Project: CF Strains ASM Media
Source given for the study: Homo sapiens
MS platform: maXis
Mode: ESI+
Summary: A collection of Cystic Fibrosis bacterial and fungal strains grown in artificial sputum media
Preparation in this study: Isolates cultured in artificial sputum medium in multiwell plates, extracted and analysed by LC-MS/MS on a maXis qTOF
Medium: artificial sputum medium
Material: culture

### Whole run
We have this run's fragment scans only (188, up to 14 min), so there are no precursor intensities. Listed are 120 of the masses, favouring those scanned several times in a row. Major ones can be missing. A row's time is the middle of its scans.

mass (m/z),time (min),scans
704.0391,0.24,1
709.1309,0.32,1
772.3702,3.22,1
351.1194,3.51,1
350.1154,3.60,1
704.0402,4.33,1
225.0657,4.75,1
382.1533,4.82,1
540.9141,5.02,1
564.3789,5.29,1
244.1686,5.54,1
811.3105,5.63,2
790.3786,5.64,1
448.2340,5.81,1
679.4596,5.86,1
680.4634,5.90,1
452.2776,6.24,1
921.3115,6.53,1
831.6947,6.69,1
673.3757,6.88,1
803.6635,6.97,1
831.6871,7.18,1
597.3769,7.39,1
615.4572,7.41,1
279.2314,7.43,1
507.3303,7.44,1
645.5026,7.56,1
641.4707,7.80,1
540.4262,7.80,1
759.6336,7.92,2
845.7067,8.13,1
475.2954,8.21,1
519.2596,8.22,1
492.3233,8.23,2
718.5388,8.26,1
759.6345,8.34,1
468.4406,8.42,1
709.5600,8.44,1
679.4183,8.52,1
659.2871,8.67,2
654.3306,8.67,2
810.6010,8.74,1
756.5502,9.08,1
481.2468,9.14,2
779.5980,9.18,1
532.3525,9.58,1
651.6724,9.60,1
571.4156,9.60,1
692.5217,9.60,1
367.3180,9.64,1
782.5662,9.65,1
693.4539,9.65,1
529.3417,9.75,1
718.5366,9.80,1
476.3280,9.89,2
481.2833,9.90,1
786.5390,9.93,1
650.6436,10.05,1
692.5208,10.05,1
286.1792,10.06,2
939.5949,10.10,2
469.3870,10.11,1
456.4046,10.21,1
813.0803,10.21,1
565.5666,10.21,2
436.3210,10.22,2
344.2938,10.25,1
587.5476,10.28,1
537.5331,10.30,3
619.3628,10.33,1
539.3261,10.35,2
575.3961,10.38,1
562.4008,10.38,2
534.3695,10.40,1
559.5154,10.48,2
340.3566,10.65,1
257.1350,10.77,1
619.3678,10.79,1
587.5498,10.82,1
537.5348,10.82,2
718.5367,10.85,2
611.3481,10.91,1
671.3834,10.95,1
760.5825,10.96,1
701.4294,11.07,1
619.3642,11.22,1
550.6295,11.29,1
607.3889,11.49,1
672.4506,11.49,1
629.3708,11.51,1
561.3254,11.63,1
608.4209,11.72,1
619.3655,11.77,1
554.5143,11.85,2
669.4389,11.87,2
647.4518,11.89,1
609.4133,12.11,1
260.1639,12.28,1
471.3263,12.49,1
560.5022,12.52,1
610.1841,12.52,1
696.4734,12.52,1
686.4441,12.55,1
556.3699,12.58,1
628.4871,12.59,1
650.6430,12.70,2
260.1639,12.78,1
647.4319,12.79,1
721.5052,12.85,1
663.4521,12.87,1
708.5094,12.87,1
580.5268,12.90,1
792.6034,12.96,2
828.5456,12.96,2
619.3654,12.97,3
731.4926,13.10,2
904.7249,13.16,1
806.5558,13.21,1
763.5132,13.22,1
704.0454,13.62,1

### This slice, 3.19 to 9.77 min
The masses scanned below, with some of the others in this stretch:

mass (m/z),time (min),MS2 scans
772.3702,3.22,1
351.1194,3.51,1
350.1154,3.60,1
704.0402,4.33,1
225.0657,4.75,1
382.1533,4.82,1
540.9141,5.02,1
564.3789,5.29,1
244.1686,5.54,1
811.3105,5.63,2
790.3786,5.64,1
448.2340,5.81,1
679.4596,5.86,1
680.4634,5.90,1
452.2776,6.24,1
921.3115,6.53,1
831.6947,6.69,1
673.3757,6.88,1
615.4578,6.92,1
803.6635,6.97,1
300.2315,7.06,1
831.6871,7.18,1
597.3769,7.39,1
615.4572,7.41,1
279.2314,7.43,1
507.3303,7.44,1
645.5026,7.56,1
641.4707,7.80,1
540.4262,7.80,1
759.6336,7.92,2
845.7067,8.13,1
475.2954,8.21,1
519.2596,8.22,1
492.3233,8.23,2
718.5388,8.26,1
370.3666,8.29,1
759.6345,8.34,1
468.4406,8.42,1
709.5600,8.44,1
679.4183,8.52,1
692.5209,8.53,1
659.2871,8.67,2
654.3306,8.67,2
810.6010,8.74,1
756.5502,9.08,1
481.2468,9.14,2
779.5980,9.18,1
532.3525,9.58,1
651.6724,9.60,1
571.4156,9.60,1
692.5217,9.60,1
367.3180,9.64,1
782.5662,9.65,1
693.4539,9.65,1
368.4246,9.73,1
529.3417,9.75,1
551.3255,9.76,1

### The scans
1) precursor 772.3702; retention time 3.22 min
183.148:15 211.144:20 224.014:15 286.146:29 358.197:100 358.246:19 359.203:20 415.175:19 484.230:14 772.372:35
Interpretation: Ion C33H54N7O14+, likely [M+H]+ of C33H53N7O14; structure open. A better scan would help confirm this.
Annotated peaks:
  211.144: C11H19N2O2+
  224.014: C4H6N3O8+
  358.246: C16H32N5O4+
  772.372: C33H54N7O14+ (precursor)

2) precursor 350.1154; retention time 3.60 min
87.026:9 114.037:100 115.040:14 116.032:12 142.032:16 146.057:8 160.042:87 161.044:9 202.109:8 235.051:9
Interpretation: [M+H]+ of C16H19N3O4S; a weak lead is Ampicillin, CC1(C)SC2C(NC(=O)C(N)c3ccccc3)C(=O)N2C1C(=O)O or something close to it.
Annotated peaks:
  87.026: C4H7S+
  114.037: C5H8NS+
  142.032: C6H8NOS+
  146.057: C4H8N3O3+
  160.042: C6H10NO2S+
  202.109: C9H16NO4+

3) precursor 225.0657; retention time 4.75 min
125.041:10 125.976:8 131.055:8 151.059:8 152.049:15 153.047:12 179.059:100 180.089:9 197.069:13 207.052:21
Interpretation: [M+H]+ of C13H8N2O2; best candidate, uncertain: phenazine-1-carboxylic acid, O=C(O)c1cccc2nc3ccccc3nc12. Likely class: Diazanaphthalenes.
Annotated peaks:
  152.049: C11H6N+ (loss of C2H3NO2)
  179.059: C12H7N2+ (loss of CH2O2)
  197.069: C12H9N2O+ (loss of CO)
Candidates for C13H8N2O2 [M+H]+, with the chance of each:
  phenazine-1-carboxylic acid, O=C(O)c1cccc2nc3ccccc3nc12, p=0.62
  not listed, p=0.38

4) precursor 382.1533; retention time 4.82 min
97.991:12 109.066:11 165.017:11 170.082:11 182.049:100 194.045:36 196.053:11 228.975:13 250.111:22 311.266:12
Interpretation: [M+H]+ of C16H23N5O4S; best candidate, uncertain: CSc1nc(NCC=C(C)C)c2ncn(C3OC(CO)C(O)C3O)c2n1.
Annotated peaks:
  109.066: C7H9O+
  170.082: C8H12NO3+
  196.053: C8H10N3OS+
Candidates for C16H23N5O4S [M+H]+, with the chance of each:
  CSc1nc(NCC=C(C)C)c2ncn(C3OC(CO)C(O)C3O)c2n1, p=0.69
  not listed, p=0.31

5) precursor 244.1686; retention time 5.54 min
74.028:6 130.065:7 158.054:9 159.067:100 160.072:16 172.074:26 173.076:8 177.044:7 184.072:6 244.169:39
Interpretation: Ion C16H22NO+, likely [M+H]+ of C16H21NO; structure open. Likely class: Quinolines and derivatives.
Annotated peaks:
  130.065: C9H8N+
  244.169: C16H22NO+ (precursor)
Candidates for C16H21NO [M+H]+, with the chance of each:
  HHQ, CCCCCCCc1cc(=O)c2ccccc2[nH]1, p=0.07
  2-(5-methylhexyl)-1H-quinolin-4-one, CC(C)CCCCc1cc(=O)c2ccccc2[nH]1, p=0.04
  not listed, p=0.89

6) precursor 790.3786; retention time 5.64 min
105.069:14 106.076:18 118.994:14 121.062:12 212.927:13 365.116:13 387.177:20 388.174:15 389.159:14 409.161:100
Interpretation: Best ion formula, uncertain: C44H56NO12+. Another ion of the same compound would help confirm this.
Annotated peaks:
  105.069: C8H9+
  365.116: C25H17O3+
  387.177: C29H23O+
  388.174: C21H26NO6+
  389.159: C21H25O7+
  409.161: C31H21O+

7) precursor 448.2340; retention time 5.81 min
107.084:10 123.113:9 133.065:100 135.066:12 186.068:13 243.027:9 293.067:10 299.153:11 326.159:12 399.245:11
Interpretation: Best ion formula, uncertain: C24H34NO7+. Another ion of the same compound would help confirm this.
Annotated peaks:
  133.065: C9H9O+
  135.066: C5H11O4+
  243.027: C13H7O5+
  293.067: C14H13O7+
  326.159: C16H24NO6+

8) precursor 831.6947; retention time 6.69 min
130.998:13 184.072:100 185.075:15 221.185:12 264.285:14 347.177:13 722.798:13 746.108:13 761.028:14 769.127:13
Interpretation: A weak lead: SM 42:0;O4, C47H97N2O8P, [M+H-H2O]+.

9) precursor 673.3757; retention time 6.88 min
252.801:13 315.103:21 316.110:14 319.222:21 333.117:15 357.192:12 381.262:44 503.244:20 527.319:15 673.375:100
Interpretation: Best ion formula, uncertain: C32H58NaO13+.
Annotated peaks:
  319.222: C18H32NaO3+
  357.192: C18H29O7+
  503.244: C22H40NaO11+
  527.319: C26H48NaO9+
  673.375: C32H58NaO13+ (precursor)
Candidates for C32H58O13 [M+Na]+, with the chance of each:
  Rha-Rha-C10-C10, CCCCCCCC(CC(=O)O)OC(=O)CC(CCCCCCC)OC1OC(C)C(O)C(O)C1OC1OC(C)C(O)C(O)C1O, p=0.38
  CCCCCCCC(CC(=O)O)OC(=O)CC(CCCCCCC)OC1OC(C)C(O)C(OC2OC(C)C(O)C(O)C2O)C1O, p=0.05
  CCCCCC(C)C(CC(=O)O)OC(=O)CC(OC1OC(C)C(O)C(O)C1OC1OC(C)C(O)C(O)C1O)C(C)CCCCC, p=0.04
  not listed, p=0.53

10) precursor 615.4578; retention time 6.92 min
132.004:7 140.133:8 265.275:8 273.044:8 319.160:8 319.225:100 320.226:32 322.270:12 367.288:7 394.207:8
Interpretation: Ion formula C36H64NaO6+; adduct and structure open. A better scan would help confirm this.
Annotated peaks:
  367.288: C22H39O4+

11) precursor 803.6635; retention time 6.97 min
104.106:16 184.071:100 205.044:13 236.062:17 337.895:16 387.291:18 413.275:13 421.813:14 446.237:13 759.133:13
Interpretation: Best ion formula, uncertain: C45H92N2O7P+.

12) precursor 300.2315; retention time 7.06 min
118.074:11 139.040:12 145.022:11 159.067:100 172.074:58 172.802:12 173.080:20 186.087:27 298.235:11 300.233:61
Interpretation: Ion C20H30NO+, likely [M+H]+ of C20H29NO; structure open.
Annotated peaks:
  172.074: C11H10NO+
  300.233: C20H30NO+ (precursor)
Candidates for C20H29NO [M+H]+, with the chance of each:
  2-Undecyl-4(1H)-quinolinone, CCCCCCCCCCCc1cc(=O)c2ccccc2[nH]1, p=0.20
  not listed, p=0.80

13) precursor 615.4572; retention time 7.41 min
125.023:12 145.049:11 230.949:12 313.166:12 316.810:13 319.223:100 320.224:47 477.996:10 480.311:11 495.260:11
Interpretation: Best ion formula, uncertain: C36H64NaO6+. This spectrum alone may not be enough to confirm it.
Annotated peaks:
  125.023: C6H5O3+
  145.049: C6H9O4+
  313.166: C16H25O6+
  319.223: C18H32NaO3+

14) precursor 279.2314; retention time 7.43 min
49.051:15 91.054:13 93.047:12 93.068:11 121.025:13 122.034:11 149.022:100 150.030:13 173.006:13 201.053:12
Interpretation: Best ion formula, uncertain: C18H31O2+. This spectrum alone may not be enough to confirm it. Some main peaks are unassigned, so the spectrum may be mixed.

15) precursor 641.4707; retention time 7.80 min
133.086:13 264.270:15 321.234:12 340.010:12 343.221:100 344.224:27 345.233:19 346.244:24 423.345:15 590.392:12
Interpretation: Best ion formula, uncertain: C38H66NaO6+. A better scan would help confirm this. Some main peaks are unassigned, so the spectrum may be mixed.

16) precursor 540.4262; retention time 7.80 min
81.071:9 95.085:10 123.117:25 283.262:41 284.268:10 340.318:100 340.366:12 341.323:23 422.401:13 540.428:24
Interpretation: Best ion formula, uncertain: C31H58NO6+.

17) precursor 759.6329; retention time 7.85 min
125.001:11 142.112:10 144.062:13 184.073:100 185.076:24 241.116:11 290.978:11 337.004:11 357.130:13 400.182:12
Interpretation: A weak lead: SM 38:1;O2, C43H87N2O6P, [M+H]+. A better scan would help confirm this.
Annotated peaks:
  125.001: C2H6O4P+
  184.073: C5H15NO4P+

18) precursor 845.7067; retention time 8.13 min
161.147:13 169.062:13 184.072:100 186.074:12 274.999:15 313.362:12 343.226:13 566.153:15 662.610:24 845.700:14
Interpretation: A weak lead: PC O-40:2, C48H94NO7P, [M+NH4]+. A better scan would help confirm this.
Annotated peaks:
  184.072: C5H15NO4P+
  662.610: C42H80NO4+

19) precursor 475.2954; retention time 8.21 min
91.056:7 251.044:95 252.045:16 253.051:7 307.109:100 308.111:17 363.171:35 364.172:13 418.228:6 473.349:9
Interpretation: Ion formula C28H44O4P+; adduct and structure open. A better scan would help confirm this.

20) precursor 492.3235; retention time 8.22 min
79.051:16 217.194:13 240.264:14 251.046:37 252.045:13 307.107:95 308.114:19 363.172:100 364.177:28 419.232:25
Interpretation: Best ion formula, uncertain: C30H42N3O3+. A better scan would help confirm this.
Annotated peaks:
  217.194: C16H25+
  307.107: C18H15N2O3+
  363.172: C22H23N2O3+
  419.232: C26H31N2O3+ (loss of C4H11N)

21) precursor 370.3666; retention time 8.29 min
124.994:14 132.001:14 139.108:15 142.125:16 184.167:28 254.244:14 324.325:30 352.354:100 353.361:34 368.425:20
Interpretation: Best ion formula, uncertain: C23H48NO2+. Some main peaks are unassigned, so the spectrum may be mixed.

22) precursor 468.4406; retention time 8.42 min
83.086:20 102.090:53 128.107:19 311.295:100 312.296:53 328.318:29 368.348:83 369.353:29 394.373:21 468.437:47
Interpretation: Best ion formula, uncertain: C29H58NO3+. Some main peaks are unassigned, so the spectrum may be mixed.

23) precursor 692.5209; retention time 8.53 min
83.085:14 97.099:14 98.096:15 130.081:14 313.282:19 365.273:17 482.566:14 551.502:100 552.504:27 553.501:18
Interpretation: Best ion formula, uncertain: C37H75NO8P+. Likely class: Glycerophospholipids.
Annotated peaks:
  83.085: C6H11+
  98.096: C6H12N+
  551.502: C35H67O4+

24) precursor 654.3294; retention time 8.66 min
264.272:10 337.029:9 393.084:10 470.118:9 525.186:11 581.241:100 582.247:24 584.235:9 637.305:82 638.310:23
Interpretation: Best ion formula, uncertain: C33H54NO8P2+. This spectrum alone may not be enough to confirm it.
Annotated peaks:
  393.084: C15H23O8P2+
  581.241: C29H43O8P2+ (loss of C4H11N)
  637.305: C33H51O8P2+ (loss of NH3)
Candidates for C33H50O8P2 [M+NH4]+, with the chance of each:
  CC(C)(C)c1ccc(OP2(=O)OCC3(CO2)COP(=O)(Oc2ccc(C(C)(C)C)cc2C(C)(C)C)OC3)c(C(C)(C)C)c1, p=0.25
  not listed, p=0.75

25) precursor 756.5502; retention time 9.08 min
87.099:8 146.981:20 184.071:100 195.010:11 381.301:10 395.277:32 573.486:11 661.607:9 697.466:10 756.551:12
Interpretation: Best ion formula, uncertain: C42H79NO8P+.

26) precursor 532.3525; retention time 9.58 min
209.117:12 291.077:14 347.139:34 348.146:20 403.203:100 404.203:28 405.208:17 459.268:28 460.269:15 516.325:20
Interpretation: Best ion formula, uncertain: C33H46N3O3+. A better scan would help confirm this.
Annotated peaks:
  209.117: C12H17O3+
  291.077: C17H11N2O3+
  347.139: C21H19N2O3+
  403.203: C25H27N2O3+
  516.325: C32H42N3O3+ (loss of CH4)

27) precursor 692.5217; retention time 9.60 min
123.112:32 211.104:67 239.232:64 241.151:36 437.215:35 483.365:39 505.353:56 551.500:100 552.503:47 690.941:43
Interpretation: Best ion formula, uncertain: C37H75NO8P+.

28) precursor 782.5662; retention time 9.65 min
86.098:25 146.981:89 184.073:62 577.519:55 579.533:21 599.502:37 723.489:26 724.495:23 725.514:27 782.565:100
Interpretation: Best ion formula, uncertain: C44H81NO8P+.
Annotated peaks:
  86.098: C5H12N+
  184.073: C5H15NO4P+
  577.519: C37H69O4+
  579.533: C37H71O4+
  599.502: C39H67O4+
  724.495: C40H71NO8P+ (loss of C4H10)
  725.514: C41H74O8P+ (loss of C3H7N)
  782.565: C44H81NO8P+ (precursor)

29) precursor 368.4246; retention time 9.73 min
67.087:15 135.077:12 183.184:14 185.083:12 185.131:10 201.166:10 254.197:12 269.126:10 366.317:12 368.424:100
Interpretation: Best ion formula, uncertain: C25H54N+. A better scan would help confirm this.

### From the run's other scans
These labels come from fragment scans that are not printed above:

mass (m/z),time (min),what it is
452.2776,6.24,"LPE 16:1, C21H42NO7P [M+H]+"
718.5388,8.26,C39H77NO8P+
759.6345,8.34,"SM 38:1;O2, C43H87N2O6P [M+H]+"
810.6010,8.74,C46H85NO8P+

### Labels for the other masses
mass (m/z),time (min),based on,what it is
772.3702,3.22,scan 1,probably C33H53N7O14 [M+H]+
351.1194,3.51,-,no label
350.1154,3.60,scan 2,"tentatively Ampicillin or an isomer, C16H19N3O4S [M+H]+"
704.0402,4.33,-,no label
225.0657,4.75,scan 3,"tentatively phenazine-1-carboxylic acid, C13H8N2O2 [M+H]+"
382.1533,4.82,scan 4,"tentatively CSc1nc(NCC=C(C)C)c2ncn(C3OC(CO)C(O)C3O)c2n1, C16H23N5O4S [M+H]+"
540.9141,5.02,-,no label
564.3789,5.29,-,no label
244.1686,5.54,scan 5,probably C16H21NO [M+H]+
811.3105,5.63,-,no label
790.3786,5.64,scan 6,tentatively C44H56NO12+
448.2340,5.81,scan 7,tentatively C24H34NO7+
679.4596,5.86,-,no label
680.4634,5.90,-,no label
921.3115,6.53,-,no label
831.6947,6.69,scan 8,"tentatively SM 42:0;O4, C47H97N2O8P [M+H-H2O]+"
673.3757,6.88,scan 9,tentatively C32H58NaO13+
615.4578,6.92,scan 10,probably C36H64NaO6+
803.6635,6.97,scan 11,tentatively C45H92N2O7P+
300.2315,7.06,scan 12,probably C20H29NO [M+H]+
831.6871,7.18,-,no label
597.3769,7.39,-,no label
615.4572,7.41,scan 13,tentatively C36H64NaO6+
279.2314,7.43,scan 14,tentatively C18H31O2+ (the spectrum may be mixed)
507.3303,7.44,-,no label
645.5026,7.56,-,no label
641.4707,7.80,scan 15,tentatively C38H66NaO6+ (the spectrum may be mixed)
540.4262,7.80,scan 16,tentatively C31H58NO6+
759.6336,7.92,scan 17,"tentatively SM 38:1;O2, C43H87N2O6P [M+H]+"
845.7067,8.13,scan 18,"tentatively PC O-40:2, C48H94NO7P [M+NH4]+"
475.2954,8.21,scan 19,probably C28H44O4P+
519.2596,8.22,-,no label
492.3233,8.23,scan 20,tentatively C30H42N3O3+
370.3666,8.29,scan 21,tentatively C23H48NO2+ (the spectrum may be mixed)
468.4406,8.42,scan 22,tentatively C29H58NO3+ (the spectrum may be mixed)
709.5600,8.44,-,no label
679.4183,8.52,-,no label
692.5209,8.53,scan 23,tentatively C37H75NO8P+
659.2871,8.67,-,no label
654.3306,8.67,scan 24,tentatively C33H54NO8P2+
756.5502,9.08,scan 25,tentatively C42H79NO8P+
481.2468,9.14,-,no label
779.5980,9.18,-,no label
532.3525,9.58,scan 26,tentatively C33H46N3O3+
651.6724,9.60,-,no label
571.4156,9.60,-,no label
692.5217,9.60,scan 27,tentatively C37H75NO8P+
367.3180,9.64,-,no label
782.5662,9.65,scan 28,tentatively C44H81NO8P+
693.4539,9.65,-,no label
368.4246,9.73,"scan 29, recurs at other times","tentatively C25H54N+ (perhaps background, or a peak's tail)"
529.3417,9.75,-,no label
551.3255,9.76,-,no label